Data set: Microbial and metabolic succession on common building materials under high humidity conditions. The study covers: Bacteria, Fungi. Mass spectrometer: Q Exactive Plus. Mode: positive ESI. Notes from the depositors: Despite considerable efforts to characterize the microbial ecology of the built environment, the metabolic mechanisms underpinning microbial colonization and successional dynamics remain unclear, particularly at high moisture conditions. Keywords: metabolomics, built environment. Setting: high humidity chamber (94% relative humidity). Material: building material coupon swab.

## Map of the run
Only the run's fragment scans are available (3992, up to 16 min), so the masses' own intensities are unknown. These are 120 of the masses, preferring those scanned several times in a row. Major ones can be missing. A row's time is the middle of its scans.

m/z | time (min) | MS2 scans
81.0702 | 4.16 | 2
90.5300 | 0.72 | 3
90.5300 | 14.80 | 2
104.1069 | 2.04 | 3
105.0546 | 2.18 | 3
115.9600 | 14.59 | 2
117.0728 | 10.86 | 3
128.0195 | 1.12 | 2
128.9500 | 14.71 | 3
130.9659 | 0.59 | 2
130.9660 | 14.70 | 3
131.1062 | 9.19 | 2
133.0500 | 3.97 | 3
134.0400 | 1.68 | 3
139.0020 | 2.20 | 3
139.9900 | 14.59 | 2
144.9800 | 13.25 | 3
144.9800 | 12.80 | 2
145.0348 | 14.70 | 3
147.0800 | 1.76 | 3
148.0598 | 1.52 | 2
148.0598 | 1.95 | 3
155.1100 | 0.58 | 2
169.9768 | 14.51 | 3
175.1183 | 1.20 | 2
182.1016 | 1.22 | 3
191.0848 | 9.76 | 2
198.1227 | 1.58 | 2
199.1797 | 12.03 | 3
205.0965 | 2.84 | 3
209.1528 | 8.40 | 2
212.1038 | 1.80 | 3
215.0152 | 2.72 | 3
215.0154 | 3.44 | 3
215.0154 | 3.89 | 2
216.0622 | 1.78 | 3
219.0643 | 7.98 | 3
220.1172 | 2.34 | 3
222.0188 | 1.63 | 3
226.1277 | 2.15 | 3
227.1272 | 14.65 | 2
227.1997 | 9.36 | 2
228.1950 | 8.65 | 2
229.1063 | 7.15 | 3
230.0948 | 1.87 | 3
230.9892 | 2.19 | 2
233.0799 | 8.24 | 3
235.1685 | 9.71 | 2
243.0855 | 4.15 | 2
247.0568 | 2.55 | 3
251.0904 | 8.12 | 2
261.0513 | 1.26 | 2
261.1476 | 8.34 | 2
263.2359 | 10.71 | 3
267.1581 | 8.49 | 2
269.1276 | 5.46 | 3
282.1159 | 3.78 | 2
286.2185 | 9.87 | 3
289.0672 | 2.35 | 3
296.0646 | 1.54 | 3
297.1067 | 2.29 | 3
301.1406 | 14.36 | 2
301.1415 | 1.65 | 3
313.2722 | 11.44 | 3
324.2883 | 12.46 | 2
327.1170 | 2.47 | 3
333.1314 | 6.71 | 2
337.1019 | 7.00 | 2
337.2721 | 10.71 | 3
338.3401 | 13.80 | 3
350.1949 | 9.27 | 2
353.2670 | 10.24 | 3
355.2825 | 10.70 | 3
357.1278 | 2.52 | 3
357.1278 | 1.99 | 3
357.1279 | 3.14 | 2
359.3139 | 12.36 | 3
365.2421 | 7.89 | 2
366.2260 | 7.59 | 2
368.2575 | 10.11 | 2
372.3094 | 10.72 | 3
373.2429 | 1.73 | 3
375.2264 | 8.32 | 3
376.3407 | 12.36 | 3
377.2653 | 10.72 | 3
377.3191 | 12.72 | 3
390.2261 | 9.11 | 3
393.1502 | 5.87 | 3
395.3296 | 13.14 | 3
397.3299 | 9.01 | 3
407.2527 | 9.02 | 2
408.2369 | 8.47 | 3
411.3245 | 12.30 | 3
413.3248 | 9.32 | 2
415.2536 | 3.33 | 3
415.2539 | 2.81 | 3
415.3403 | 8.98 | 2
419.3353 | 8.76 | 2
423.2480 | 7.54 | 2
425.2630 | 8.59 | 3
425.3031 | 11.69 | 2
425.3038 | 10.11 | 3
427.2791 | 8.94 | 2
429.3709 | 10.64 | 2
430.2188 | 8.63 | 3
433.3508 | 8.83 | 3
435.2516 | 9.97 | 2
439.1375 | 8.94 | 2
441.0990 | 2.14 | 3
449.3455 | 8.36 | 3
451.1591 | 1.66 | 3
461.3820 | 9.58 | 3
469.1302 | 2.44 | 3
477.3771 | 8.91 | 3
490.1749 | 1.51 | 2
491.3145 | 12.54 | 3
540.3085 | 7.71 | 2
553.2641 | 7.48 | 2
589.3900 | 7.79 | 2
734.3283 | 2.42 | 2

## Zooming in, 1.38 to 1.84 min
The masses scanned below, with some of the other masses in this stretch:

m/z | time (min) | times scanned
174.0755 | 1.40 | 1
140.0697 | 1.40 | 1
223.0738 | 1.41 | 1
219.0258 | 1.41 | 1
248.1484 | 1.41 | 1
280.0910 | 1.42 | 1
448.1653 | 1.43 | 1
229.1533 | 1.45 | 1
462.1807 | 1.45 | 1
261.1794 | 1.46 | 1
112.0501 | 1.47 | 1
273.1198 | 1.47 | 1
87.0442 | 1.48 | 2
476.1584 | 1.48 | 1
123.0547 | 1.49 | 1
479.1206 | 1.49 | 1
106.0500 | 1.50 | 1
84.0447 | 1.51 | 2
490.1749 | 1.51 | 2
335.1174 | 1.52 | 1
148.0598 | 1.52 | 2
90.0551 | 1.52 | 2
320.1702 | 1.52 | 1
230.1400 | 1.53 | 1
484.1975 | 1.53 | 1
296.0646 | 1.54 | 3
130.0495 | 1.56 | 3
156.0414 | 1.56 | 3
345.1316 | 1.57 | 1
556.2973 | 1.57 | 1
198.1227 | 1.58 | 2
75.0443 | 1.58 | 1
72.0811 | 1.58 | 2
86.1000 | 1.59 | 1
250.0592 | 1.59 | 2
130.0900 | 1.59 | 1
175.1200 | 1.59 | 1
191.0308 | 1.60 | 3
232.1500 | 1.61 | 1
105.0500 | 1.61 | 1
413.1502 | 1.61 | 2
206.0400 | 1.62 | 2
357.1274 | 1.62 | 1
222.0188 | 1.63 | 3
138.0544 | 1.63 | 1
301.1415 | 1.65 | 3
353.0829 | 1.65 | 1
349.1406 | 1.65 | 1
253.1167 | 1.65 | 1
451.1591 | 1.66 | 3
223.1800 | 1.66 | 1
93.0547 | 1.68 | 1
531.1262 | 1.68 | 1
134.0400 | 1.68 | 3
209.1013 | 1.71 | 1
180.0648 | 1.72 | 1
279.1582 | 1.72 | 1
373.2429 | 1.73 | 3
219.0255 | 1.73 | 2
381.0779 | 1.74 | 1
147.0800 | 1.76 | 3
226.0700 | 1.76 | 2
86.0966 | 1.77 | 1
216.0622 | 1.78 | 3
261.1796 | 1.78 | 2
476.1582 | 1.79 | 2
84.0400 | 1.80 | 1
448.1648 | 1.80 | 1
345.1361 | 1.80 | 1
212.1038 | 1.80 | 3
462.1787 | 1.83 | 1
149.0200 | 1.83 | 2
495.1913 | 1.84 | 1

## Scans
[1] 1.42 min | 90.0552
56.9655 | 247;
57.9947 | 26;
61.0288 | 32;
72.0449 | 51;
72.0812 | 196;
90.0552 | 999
C3H8NO2+; most likely C3H7NO2 as [M+H]+. No structure assigned.

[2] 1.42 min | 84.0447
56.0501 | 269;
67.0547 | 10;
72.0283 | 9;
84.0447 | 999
Best ion formula, uncertain: C4H6NO+. Estimated probability 0.83.
Fragment ions: 84.0447: C4H6NO+ (precursor) | 56.0501: C3H6N+

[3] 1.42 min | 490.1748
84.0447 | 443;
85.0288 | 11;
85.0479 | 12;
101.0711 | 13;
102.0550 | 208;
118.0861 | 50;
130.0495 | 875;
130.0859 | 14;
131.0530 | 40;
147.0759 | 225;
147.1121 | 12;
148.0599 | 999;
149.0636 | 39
Reads as magnesium adduct ion (MgC17H30N4O11+). Estimated probability 0.56.

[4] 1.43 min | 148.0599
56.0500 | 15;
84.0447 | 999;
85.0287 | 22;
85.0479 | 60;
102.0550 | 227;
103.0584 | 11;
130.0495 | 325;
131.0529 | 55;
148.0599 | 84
Level 2: glutamic acid | C5H9NO4 | [M+H]+ | NC(CCC(=O)O)C(=O)O.
Fragment ions: 148.0599: C5H10NO4+ (precursor) | 130.0495: C5H8NO3+ | 102.0550: C4H8NO2+ | 85.0287: C4H5O2+ | 84.0447: C4H6NO+ | 56.0500: C3H6N+

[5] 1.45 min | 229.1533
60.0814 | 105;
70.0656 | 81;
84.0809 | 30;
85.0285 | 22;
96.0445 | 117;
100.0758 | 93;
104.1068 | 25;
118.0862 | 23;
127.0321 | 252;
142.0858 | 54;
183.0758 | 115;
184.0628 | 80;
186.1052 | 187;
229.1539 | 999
Best ion formula, uncertain: C11H21N2O3+. This scan alone may not settle the call.

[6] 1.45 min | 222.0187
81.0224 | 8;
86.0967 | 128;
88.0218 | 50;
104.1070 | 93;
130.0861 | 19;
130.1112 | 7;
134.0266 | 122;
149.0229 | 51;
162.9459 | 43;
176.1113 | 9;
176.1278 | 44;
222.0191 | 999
[M+K]+ of C5H13NO4S, probably choline sulfate, C[N+](C)(C)CCOS(=O)(=O)[O-]. Another ion of the same compound would help confirm this. Estimated probability 0.74.
Fragment ions: 222.0191: C5H13KNO4S+ (precursor) | 162.9459: C2H4KO4S+ | 134.0266: C4H8NO2S+ | 88.0218: C3H6NS+ | 86.0967: C5H12N+

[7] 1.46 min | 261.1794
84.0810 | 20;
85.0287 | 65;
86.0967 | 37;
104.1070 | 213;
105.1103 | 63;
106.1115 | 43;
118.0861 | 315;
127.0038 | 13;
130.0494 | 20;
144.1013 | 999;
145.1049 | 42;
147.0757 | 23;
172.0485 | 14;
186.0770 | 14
Best ion formula, uncertain: C12H25N2O4+. Estimated probability 0.51.
Fragment ions: 144.1013: C7H14NO2+ | 118.0861: C5H12NO2+ | 104.1070: C5H14NO+ | 85.0287: C4H5O2+

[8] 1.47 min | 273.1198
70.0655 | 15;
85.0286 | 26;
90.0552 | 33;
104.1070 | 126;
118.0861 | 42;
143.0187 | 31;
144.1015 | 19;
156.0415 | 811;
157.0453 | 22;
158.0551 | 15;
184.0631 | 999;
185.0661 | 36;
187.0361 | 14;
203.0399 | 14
Best ion formula, uncertain: C10H22KN2O4+. Another ion of the same compound would help confirm this. Some main peaks are unassigned, so the spectrum may be mixed.

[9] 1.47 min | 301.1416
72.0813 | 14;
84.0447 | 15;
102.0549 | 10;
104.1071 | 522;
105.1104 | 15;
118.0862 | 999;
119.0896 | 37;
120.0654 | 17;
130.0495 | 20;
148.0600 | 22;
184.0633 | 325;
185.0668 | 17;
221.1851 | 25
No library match. Formula: undetermined. Small ions: 118.0862 C5H12NO2+, 104.1071 C5H14NO+. Commonly read as 104.1071 (choline), though other structures fit.

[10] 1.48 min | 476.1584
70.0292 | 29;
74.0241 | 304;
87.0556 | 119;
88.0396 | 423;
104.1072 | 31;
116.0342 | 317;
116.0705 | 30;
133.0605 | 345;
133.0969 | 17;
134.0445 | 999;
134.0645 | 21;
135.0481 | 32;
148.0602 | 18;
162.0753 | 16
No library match. Ranked ion formulas (unconfirmed): C29H22N3O4+ 0.44. Small ions: 116.0342 C4H6NO3+, 88.0396 C3H6NO2+, 87.0556 C3H7N2O+, 74.0241 C2H4NO2+.

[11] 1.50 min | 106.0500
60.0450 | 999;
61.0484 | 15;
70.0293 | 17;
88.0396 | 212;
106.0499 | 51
C3H7NO3, seen as [M+H]+; assigned to SERINE, NC(CO)C(=O)O. Estimated probability 0.92. Class: Carboxylic acids and derivatives.
Possible structures for C3H7NO3 [M+H]+ (probability): 92% SERINE, NC(CO)C(=O)O | 8% other
Fragment ions: 106.0499: C3H8NO3+ (precursor) | 88.0396: C3H6NO2+ | 60.0450: C2H6NO+

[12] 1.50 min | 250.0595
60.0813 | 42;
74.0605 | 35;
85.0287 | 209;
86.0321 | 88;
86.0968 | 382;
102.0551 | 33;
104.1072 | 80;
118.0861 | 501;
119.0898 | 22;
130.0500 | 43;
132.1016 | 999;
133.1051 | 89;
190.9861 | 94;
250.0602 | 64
Best ion formula, uncertain: C7H18KNO4P+. Another ion of the same compound would help confirm this.

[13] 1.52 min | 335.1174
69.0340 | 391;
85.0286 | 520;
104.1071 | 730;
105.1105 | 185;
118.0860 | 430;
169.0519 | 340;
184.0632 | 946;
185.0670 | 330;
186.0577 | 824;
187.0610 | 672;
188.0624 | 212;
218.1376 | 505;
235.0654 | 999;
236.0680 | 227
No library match. Formula: undetermined. Small ions: 118.0860 C5H12NO2+, 104.1071 C5H14NO+, 85.0286 C4H5O2+, 69.0340 C4H5O+. Commonly read as 104.1071 (choline), though other structures fit.

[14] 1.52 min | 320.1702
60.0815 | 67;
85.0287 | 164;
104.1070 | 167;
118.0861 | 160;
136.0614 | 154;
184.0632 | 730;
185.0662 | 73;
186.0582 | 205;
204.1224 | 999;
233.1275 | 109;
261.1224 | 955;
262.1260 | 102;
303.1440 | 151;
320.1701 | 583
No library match. Ranked ion formulas (unconfirmed): C15H22N5O3+ 0.88. Top candidate: [M+H]+ of C15H21N5O3. If C15H22N5O3+: assigned ions: 303.1440 C15H19N4O3+, 261.1224 C14H17N2O3+, 233.1275 C13H17N2O2+, 136.0614 C5H6N5+, 118.0861 C5H12NO2+, 104.1070 C5H14NO+, 85.0287 C4H5O2+, 60.0815 C3H10N+. Losses from the precursor: NH3 to 303.1440.

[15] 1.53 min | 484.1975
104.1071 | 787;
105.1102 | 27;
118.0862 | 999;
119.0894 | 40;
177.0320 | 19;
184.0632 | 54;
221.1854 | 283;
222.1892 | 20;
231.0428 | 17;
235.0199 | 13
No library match. Formula: undetermined. Small ions: 118.0862 C5H12NO2+, 104.1071 C5H14NO+. Commonly read as 104.1071 (choline), though other structures fit.

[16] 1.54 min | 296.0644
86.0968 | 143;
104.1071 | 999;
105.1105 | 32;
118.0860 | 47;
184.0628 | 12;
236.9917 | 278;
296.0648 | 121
C8H20NO6P, seen as [M+K]+; assigned to Glycero-3-phosphocholine, C[N+](C)(C)CCOP(=O)([O-])OCC(O)CO. Estimated probability 0.95. Class: Glycerophospholipids.
Possible structures for C8H20NO6P [M+K]+ (probability): 95% Glycero-3-phosphocholine, C[N+](C)(C)CCOP(=O)([O-])OCC(O)CO | 5% other
Fragment ions: 296.0648: C8H20KNO6P+ (precursor) | 236.9917: C5H11KO6P+ | 118.0860: C5H12NO2+ | 104.1071: C5H14NO+ choline | 86.0968: C5H12N+

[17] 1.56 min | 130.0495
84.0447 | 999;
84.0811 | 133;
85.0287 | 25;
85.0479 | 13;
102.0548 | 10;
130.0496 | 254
Ion formula C5H8NO3+; adduct and structure open. Estimated probability 1.00.
Fragment ions: 130.0496: C5H8NO3+ (precursor) | 84.0447: C4H6NO+

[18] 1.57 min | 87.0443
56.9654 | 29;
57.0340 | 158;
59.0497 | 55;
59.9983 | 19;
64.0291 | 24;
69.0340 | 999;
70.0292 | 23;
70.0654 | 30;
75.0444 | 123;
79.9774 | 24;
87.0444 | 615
C4H7O2+; most likely C4H6O2 as [M+H]+. No structure assigned. Estimated probability 0.75.
Fragment ions: 87.0444: C4H7O2+ (precursor) | 69.0340: C4H5O+ | 59.0497: C3H7O+ | 57.0340: C3H5O+

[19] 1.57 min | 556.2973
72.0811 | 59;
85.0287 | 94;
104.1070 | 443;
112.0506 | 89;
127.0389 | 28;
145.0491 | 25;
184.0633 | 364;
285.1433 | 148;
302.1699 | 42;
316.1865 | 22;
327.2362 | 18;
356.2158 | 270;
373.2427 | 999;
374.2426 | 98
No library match. Formula: undetermined. Small ions: 112.0506 C4H6N3O+, 104.1070 C5H14NO+, 85.0287 C4H5O2+, 72.0811 C4H10N+. Commonly read as 104.1070 (choline), though other structures fit.

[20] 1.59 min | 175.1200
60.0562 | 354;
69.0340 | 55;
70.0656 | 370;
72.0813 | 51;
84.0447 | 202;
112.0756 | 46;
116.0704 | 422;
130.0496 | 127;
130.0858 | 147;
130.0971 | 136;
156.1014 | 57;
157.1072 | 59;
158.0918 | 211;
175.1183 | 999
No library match. Formula: undetermined. Small ions: 158.0918 C6H12N3O2+, 130.0971 C5H12N3O+, 116.0704 C5H10NO2+, 84.0447 C4H6NO+, 72.0813 C4H10N+, 70.0656 C4H8N+. Commonly read as 84.0447 (glutamate or glutamine fragment), 70.0656 (proline immonium), though other structures fit.

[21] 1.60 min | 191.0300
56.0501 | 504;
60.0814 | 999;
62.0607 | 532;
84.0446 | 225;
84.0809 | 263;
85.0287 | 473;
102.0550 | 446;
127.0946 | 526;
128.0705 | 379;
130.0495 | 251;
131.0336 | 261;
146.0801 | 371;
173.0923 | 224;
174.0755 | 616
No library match. Formula: undetermined. Small ions: 85.0287 C4H5O2+. Commonly read as 85.0287 (the acylcarnitine marker), though other structures fit.

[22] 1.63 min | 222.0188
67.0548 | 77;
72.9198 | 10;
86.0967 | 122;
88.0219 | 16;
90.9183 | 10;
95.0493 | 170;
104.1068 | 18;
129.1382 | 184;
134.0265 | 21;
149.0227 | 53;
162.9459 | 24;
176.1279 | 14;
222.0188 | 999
Best ion formula, uncertain: C5H13KNO4S+. Another ion of the same compound would help confirm this.

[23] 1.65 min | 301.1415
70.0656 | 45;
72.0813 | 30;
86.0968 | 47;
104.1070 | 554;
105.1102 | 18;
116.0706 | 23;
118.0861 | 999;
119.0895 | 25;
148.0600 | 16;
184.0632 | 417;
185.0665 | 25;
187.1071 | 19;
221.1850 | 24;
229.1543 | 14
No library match. Formula: undetermined. Small ions: 118.0861 C5H12NO2+, 104.1070 C5H14NO+. Commonly read as 104.1070 (choline), though other structures fit.

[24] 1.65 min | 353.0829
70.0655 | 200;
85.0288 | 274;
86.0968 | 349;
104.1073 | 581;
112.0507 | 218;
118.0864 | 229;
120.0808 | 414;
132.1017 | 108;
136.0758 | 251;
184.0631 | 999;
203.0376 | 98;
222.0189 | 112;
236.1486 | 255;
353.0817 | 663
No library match. Formula: undetermined. Small ions: 136.0758 C8H10NO+, 132.1017 C6H14NO2+, 120.0808 C8H10N+, 118.0864 C5H12NO2+, 112.0507 C4H6N3O+, 104.1073 C5H14NO+, 86.0968 C5H12N+, 85.0288 C4H5O2+, 70.0655 C4H8N+. Commonly read as 136.0758 (tyrosine immonium), 120.0808 (phenylalanine immonium), 104.1073 (choline), though other structures fit.

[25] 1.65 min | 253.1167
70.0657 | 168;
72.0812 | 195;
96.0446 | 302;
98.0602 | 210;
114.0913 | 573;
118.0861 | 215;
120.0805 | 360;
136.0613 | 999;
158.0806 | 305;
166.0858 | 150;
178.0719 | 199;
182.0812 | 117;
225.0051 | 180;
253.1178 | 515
Ion formula C12H17N2O4+; adduct and structure open. Estimated probability 0.97.
Fragment ions: 253.1178: C12H17N2O4+ (precursor) | 182.0812: C9H12NO3+ | 166.0858: C9H12NO2+ | 158.0806: C7H12NO3+ | 136.0613: C4H10NO4+ | 120.0805: C8H10N+ | 118.0861: C5H12NO2+ | 114.0913: C6H12NO+ | 98.0602: C5H8NO+ | 96.0446: C5H6NO+ | 72.0812: C4H10N+ | 70.0657: C4H8N+

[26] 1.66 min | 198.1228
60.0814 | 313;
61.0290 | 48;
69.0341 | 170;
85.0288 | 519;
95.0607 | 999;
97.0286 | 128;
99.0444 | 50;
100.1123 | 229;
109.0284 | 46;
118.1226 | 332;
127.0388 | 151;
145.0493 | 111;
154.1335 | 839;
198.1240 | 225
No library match. Ranked ion formulas (unconfirmed): C9H16N3O2+ 0.78. If C9H16N3O2+: assigned ions: 154.1335 C8H16N3+, 109.0284 C6H5O2+, 100.1123 C6H14N+, 99.0444 C5H7O2+, 97.0286 C5H5O2+, 95.0607 C5H7N2+, 85.0288 C4H5O2+, 69.0341 C4H5O+, 61.0290 C2H5O2+, 60.0814 C3H10N+. Losses from the precursor: CO2 to 154.1335.

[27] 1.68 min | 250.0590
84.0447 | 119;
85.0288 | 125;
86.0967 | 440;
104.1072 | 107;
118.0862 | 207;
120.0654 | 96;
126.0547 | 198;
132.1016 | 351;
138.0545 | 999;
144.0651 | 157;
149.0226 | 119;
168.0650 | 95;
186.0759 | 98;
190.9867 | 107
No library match. Formula: undetermined. Losses from the precursor: C3H9N to 190.9867. Small ions: 144.0651 C6H10NO3+, 126.0547 C6H8NO2+, 120.0654 C4H10NO3+, 118.0862 C5H12NO2+, 86.0967 C5H12N+, 85.0288 C4H5O2+, 84.0447 C4H6NO+. Commonly read as 86.0967 (leucine or isoleucine immonium), though other structures fit.

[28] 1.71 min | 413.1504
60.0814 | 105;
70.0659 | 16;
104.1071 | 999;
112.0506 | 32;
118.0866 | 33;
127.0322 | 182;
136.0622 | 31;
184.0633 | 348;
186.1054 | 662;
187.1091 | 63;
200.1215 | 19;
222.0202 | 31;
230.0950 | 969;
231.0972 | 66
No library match. Formula: undetermined. Small ions: 104.1071 C5H14NO+, 60.0814 C3H10N+. Commonly read as 104.1071 (choline), though other structures fit.

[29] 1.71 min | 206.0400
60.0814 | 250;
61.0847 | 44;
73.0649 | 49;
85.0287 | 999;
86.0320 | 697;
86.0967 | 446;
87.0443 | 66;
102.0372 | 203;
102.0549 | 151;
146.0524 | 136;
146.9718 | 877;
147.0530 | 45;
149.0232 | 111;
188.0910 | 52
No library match. Formula: undetermined.

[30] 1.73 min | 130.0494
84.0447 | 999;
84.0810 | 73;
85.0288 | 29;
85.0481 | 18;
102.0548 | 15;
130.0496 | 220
Ion formula C5H8NO3+; adduct and structure open. Estimated probability 1.00.
Possible structures (probability): 28% Pyroglutamic acid, O=C1CCC(C(=O)O)N1 as [M+H]+ | 13% glutamic acid, NC(CCC(=O)O)C(=O)O as [M+H-H2O]+ | 3% 4-hydroxy-2,3-dihydro-1H-pyrrole-2-carboxylic acid, O=C(O)C1CC(O)=CN1 as [M+H]+ | 56% other
Fragment ions: 130.0496: C5H8NO3+ (precursor) | 84.0447: C4H6NO+

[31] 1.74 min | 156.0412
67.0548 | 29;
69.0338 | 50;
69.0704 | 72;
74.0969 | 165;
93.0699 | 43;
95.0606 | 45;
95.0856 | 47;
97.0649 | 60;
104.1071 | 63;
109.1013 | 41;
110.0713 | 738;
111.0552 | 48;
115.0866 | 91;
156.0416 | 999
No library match. Formula: undetermined.

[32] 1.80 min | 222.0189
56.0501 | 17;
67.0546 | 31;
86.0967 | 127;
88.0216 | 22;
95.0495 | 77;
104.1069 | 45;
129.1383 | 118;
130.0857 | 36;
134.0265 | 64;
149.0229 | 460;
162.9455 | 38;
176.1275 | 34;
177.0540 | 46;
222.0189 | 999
Best ion formula, uncertain: C5H13KNO4S+. Another ion of the same compound would help confirm this.

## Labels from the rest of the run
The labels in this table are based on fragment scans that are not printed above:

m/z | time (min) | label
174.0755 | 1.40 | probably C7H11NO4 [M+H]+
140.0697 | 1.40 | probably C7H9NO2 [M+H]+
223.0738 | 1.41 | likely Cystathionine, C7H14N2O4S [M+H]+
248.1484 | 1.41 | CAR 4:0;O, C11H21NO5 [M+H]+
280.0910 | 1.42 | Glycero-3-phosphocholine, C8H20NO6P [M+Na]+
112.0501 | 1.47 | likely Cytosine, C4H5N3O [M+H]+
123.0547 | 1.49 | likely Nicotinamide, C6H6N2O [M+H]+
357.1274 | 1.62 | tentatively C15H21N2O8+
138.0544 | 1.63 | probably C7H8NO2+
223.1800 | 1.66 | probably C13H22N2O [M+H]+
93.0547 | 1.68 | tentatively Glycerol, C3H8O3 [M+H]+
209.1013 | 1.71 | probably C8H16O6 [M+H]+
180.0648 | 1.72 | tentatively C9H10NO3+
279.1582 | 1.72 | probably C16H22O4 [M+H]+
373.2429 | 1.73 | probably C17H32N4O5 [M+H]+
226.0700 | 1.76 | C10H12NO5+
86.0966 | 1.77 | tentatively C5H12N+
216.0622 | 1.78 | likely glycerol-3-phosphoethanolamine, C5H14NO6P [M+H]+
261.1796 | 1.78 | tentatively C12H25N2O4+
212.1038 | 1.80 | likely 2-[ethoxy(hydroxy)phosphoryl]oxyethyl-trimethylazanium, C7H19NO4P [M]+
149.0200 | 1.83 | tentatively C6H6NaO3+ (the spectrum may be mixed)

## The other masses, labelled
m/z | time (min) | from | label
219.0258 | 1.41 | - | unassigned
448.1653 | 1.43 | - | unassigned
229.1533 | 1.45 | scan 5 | tentatively C11H21N2O3+
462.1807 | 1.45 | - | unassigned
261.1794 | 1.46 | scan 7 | tentatively C12H25N2O4+
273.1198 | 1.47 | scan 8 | tentatively C10H22KN2O4+ (the spectrum may be mixed)
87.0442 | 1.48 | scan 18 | probably C4H6O2 [M+H]+
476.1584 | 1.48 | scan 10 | unassigned
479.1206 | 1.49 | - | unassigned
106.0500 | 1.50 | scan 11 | SERINE, C3H7NO3 [M+H]+
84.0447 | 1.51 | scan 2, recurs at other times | tentatively C4H6NO+ (perhaps background, or a peak's tail)
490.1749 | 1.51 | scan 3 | probably a magnesium adduct ion
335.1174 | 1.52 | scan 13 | unassigned
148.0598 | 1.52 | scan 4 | putatively glutamic acid, C5H9NO4 [M+H]+
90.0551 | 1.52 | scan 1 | probably C3H7NO2 [M+H]+
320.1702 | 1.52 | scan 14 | unassigned
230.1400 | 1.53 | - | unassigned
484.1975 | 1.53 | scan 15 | unassigned
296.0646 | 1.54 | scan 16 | Glycero-3-phosphocholine, C8H20NO6P [M+K]+
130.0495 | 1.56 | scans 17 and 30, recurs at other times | C5H8NO3+ (perhaps background, or a peak's tail)
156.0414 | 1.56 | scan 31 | unassigned
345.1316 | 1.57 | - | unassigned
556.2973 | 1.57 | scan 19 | unassigned
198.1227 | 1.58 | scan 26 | unassigned
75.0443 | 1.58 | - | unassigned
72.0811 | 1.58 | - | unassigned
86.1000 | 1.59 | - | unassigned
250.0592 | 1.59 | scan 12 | tentatively C7H18KNO4P+
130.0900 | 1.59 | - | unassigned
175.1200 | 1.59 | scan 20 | unassigned
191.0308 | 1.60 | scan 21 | unassigned
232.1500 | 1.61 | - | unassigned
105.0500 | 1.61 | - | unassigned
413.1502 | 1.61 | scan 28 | unassigned
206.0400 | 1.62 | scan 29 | unassigned
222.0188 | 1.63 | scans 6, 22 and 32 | likely choline sulfate, C5H13NO4S [M+K]+
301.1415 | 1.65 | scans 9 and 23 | unassigned
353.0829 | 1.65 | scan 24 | unassigned
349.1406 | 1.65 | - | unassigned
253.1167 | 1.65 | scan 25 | C12H17N2O4+
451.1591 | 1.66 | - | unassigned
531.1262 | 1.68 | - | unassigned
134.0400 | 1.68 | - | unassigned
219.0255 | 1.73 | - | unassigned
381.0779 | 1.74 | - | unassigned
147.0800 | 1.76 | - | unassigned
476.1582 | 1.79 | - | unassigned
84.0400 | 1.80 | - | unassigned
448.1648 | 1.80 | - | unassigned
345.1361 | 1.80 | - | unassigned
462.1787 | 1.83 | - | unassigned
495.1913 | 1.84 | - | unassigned